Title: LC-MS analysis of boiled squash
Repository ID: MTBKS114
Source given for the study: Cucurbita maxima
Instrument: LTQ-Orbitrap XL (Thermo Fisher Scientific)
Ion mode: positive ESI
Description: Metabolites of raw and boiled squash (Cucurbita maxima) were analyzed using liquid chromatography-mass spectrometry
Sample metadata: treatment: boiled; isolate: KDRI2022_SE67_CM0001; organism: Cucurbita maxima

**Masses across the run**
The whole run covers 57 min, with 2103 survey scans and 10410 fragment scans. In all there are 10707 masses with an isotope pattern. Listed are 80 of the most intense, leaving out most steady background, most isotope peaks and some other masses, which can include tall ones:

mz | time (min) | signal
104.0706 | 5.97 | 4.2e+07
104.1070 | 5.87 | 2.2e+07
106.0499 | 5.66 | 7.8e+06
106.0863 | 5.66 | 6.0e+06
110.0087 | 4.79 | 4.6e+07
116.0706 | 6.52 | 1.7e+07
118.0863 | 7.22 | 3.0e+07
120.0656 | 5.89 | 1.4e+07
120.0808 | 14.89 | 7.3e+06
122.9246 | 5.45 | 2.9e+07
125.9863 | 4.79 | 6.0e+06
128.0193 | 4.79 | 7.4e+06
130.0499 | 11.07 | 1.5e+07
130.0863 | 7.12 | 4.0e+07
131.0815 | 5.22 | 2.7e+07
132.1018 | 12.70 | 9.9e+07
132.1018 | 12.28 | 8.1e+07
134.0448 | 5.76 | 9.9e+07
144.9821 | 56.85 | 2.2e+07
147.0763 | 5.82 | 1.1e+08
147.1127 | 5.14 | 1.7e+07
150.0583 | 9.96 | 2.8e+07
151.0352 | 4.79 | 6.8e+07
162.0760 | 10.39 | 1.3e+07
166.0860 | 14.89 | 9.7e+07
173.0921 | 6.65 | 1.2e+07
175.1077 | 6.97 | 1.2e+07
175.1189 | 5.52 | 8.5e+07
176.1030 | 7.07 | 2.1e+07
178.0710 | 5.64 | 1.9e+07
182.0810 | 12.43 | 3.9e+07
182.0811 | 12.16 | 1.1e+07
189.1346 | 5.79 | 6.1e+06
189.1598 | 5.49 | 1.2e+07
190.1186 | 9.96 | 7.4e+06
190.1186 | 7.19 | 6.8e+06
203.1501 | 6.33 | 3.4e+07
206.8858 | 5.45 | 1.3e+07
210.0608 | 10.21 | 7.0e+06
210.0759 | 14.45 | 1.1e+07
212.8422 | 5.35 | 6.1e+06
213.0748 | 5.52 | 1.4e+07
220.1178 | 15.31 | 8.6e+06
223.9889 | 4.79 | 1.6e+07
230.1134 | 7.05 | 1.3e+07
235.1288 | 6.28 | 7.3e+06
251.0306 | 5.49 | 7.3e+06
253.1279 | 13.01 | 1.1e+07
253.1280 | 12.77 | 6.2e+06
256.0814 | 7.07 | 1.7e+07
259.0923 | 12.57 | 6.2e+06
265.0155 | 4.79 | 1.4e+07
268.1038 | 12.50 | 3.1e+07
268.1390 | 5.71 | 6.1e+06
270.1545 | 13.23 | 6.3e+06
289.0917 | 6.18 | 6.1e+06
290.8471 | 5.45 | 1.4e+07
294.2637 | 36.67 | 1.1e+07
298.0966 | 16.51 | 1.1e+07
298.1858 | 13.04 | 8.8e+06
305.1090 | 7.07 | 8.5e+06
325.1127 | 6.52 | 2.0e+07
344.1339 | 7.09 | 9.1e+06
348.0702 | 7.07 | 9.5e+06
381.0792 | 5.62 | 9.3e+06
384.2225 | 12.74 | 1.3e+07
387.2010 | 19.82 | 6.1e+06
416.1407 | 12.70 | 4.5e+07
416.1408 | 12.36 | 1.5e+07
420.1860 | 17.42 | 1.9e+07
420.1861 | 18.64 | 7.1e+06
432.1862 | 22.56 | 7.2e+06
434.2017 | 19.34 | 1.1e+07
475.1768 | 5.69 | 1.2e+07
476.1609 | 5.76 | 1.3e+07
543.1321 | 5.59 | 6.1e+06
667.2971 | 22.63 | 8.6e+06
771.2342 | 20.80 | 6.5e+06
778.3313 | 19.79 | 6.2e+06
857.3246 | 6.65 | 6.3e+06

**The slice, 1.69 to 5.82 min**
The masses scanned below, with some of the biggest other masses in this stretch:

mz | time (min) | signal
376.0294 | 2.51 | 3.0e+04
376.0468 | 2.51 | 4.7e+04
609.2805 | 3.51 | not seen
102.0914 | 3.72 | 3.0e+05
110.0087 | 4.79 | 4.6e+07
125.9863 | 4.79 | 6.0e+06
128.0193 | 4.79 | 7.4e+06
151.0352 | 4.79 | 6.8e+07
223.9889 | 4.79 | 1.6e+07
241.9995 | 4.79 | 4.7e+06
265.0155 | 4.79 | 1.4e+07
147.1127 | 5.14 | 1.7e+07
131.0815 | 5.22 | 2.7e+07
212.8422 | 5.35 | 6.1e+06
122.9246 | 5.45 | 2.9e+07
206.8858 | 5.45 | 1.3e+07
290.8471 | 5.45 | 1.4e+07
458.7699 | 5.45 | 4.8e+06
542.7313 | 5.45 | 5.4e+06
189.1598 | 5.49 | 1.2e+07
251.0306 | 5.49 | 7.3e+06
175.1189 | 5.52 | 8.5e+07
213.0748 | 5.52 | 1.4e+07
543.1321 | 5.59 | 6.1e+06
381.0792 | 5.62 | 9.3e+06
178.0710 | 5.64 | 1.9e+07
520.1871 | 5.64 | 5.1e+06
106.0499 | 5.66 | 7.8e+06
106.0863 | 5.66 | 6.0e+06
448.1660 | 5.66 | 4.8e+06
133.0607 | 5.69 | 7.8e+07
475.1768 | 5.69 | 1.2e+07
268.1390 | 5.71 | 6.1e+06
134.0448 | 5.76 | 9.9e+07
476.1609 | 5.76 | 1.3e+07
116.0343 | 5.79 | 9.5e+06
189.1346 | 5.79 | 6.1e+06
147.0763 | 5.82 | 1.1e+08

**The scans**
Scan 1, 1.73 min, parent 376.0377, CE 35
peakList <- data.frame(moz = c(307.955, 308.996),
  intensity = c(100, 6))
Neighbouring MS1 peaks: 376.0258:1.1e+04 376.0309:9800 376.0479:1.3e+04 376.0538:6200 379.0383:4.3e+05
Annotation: Best ion formula, uncertain: C15H17Cl3N3O2+. A better scan would help confirm this. Some main peaks are unassigned, so the spectrum may be mixed.

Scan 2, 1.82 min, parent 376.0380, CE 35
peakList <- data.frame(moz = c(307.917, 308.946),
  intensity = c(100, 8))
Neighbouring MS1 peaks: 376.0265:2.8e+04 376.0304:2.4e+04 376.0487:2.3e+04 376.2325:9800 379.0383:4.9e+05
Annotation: Best ion formula, uncertain: C15H17Cl3N3O2+. A better scan would help confirm this. Some main peaks are unassigned, so the spectrum may be mixed.

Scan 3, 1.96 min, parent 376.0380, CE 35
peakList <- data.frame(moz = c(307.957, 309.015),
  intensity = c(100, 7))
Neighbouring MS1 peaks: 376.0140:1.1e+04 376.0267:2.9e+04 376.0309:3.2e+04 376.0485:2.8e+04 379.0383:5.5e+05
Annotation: Best ion formula, uncertain: C15H17Cl3N3O2+. A better scan would help confirm this. Some main peaks are unassigned, so the spectrum may be mixed.

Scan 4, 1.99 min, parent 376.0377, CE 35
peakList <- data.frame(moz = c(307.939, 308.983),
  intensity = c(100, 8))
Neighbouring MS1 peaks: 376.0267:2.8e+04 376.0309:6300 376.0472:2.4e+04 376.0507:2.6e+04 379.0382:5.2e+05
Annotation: Best ion formula, uncertain: C15H17Cl3N3O2+. A better scan would help confirm this. Some main peaks are unassigned, so the spectrum may be mixed.

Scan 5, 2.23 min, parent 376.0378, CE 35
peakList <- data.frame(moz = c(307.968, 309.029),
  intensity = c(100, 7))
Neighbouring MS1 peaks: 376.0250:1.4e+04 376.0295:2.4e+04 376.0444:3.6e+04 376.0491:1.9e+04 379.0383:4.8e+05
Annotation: [M+H]+ of C15H16Cl3N3O2; best candidate, uncertain: Prochloraz, CCCN(CCOc1c(Cl)cc(Cl)cc1Cl)C(=O)n1ccnc1. A better scan would help confirm this. (p = 0.69).
Peak formulas, by exact mass: 309.029 C12H16Cl3N2O+ loss of C3HNO
Candidates for C15H16Cl3N3O2 [M+H]+, with the chance of each: Prochloraz, CCCN(CCOc1c(Cl)cc(Cl)cc1Cl)C(=O)n1ccnc1, p=69% | other, p=31%

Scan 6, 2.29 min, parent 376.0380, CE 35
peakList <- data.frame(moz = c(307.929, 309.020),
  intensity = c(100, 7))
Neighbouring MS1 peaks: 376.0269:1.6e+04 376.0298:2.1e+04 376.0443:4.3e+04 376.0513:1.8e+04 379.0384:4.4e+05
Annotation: Best ion formula, uncertain: C15H17Cl3N3O2+. A better scan would help confirm this. Some main peaks are unassigned, so the spectrum may be mixed.

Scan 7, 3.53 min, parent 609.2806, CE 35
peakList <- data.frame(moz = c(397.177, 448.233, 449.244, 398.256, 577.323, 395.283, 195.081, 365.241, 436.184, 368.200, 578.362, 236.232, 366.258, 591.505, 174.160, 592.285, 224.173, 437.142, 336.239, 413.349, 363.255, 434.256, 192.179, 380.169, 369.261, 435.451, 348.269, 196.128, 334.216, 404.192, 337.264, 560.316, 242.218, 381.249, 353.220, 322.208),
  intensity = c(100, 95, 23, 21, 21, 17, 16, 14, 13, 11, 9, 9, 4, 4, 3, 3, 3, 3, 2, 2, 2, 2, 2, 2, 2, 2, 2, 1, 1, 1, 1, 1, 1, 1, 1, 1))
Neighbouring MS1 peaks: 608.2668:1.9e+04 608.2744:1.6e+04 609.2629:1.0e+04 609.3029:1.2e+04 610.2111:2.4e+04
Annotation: [M+H]+ of C33H40N2O9; best candidate, uncertain: Reserpine, COC(=O)C1C2CC3c4[nH]c5cc(OC)ccc5c4CCN3CC2CC(OC(=O)c2cc(OC)c(OC)c(OC)c2)C1OC. A better scan would help confirm this. (p = 0.52).
Peak formulas, by exact mass: 195.081 C14H11O+ | 368.200 C26H26NO+ | 448.233 C24H34NO7+ loss of C9H7NO2
Candidates for C33H40N2O9 [M+H]+, with the chance of each: Reserpine, COC(=O)C1C2CC3c4[nH]c5cc(OC)ccc5c4CCN3CC2CC(OC(=O)c2cc(OC)c(OC)c(OC)c2)C1OC, p=52% | Methoserpidine, COC(=O)C1C2CC3c4[nH]c5ccc(OC)cc5c4CCN3CC2CC(OC(=O)c2cc(OC)c(OC)c(OC)c2)C1OC, p=15% | other, p=33%

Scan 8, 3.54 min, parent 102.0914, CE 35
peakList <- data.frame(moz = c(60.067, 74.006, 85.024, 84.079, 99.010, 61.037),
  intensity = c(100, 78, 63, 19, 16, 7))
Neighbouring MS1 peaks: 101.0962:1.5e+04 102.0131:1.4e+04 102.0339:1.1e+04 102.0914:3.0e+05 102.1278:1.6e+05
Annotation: Best ion formula, uncertain: C5H12NO+. Some main peaks are unassigned, so the spectrum may be mixed.

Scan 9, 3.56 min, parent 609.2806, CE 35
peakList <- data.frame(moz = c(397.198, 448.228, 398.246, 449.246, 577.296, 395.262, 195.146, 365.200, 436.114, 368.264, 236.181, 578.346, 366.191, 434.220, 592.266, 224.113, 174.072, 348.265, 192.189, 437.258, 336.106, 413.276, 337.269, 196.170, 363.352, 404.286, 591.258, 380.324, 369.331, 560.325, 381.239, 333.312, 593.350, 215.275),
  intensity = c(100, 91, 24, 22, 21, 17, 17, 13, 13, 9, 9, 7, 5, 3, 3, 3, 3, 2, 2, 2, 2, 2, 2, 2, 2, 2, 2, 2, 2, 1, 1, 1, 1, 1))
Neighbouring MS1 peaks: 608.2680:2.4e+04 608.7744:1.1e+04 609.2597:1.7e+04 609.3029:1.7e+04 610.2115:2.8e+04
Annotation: [M+H]+ of C33H40N2O9; best candidate, uncertain: Reserpine, COC(=O)C1C2CC3c4[nH]c5cc(OC)ccc5c4CCN3CC2CC(OC(=O)c2cc(OC)c(OC)c(OC)c2)C1OC. A better scan would help confirm this. (p = 0.52).
Peak formulas, by exact mass: 365.200 C26H25N2+ | 366.191 C19H28NO6+ | 398.246 C28H32NO+ | 448.228 C31H30NO2+
Candidates for C33H40N2O9 [M+H]+, with the chance of each: Reserpine, COC(=O)C1C2CC3c4[nH]c5cc(OC)ccc5c4CCN3CC2CC(OC(=O)c2cc(OC)c(OC)c(OC)c2)C1OC, p=52% | Methoserpidine, COC(=O)C1C2CC3c4[nH]c5ccc(OC)cc5c4CCN3CC2CC(OC(=O)c2cc(OC)c(OC)c(OC)c2)C1OC, p=18% | other, p=30%

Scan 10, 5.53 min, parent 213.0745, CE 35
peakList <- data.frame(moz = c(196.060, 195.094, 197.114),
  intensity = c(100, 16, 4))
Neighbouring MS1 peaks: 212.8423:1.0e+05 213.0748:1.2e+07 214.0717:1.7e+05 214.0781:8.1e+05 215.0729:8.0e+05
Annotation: Best ion formula, uncertain: C6H14KN4O2+. Another ion of the same compound would help confirm this. Some main peaks are unassigned, so the spectrum may be mixed.

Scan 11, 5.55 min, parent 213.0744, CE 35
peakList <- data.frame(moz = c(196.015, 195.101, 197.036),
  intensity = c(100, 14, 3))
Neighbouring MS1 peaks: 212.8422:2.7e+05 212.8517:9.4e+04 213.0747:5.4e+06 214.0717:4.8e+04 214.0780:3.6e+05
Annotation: Best ion formula, uncertain: C6H14KN4O2+. Another ion of the same compound would help confirm this. Some main peaks are unassigned, so the spectrum may be mixed.

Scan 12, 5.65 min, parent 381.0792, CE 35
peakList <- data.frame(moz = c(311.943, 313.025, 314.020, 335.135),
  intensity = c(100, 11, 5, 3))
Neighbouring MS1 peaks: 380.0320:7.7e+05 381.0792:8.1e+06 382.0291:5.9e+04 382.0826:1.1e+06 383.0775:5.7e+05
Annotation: Reads as inorganic or metal-containing ion. A better scan would help confirm this. (p = 0.78)

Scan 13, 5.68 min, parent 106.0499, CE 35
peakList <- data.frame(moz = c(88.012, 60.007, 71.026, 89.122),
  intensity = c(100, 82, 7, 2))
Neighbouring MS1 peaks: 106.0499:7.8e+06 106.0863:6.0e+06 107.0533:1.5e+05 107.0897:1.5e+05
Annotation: Best ion formula, uncertain: C3H8NO3+. Some main peaks are unassigned, so the spectrum may be mixed.

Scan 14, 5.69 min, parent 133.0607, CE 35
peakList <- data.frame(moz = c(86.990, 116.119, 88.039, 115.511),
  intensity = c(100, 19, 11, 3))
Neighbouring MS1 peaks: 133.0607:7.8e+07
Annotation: Best ion formula, uncertain: C4H9N2O3+. A better scan would help confirm this. Some main peaks are unassigned, so the spectrum may be mixed.

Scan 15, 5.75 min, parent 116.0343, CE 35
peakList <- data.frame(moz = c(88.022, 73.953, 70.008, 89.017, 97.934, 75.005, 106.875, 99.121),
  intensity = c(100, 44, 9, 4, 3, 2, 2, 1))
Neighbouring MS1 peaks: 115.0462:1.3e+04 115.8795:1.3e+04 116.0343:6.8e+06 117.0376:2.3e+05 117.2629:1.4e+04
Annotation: Best ion formula, uncertain: C4H6NO3+. Some main peaks are unassigned, so the spectrum may be mixed.

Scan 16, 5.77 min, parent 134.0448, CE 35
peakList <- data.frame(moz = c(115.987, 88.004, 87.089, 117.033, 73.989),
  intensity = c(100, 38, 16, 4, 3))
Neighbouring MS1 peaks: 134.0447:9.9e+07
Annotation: Best ion formula, uncertain: C4H8NO4+. A better scan would help confirm this. Some main peaks are unassigned, so the spectrum may be mixed.

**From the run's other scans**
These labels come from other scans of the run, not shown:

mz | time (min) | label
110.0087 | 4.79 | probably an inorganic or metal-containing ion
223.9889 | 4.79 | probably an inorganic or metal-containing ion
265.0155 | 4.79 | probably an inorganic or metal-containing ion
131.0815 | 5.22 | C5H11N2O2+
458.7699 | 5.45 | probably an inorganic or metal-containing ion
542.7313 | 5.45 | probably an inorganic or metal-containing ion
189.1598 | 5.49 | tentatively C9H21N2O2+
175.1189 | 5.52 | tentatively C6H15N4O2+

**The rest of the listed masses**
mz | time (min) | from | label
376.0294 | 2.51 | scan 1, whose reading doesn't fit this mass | unlabelled
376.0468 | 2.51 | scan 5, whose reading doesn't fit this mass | unlabelled
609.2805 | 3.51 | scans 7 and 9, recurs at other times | tentatively Reserpine, C33H40N2O9 [M+H]+, often an added standard (not in the survey scan, so doubtful) (perhaps background, or a peak's tail)
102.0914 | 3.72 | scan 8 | tentatively C5H12NO+ (the spectrum may be mixed)
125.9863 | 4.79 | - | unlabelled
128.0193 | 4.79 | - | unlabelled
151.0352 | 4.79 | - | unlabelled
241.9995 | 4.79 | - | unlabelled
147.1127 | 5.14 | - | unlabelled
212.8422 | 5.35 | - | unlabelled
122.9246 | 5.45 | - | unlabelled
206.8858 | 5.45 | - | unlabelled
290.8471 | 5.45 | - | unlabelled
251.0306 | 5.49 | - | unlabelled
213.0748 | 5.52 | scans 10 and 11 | tentatively C6H14KN4O2+ (the spectrum may be mixed)
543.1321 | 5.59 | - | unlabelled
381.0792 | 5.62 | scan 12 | probably an inorganic or metal-containing ion
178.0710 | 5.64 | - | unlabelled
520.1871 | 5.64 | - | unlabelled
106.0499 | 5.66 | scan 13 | tentatively C3H8NO3+ (the spectrum may be mixed)
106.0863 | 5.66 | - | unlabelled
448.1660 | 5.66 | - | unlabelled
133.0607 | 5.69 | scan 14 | tentatively C4H9N2O3+ (the spectrum may be mixed)
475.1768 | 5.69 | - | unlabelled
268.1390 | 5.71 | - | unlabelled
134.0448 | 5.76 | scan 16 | tentatively C4H8NO4+ (the spectrum may be mixed)
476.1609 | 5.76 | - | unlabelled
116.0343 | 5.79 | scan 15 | tentatively C4H6NO3+ (the spectrum may be mixed)
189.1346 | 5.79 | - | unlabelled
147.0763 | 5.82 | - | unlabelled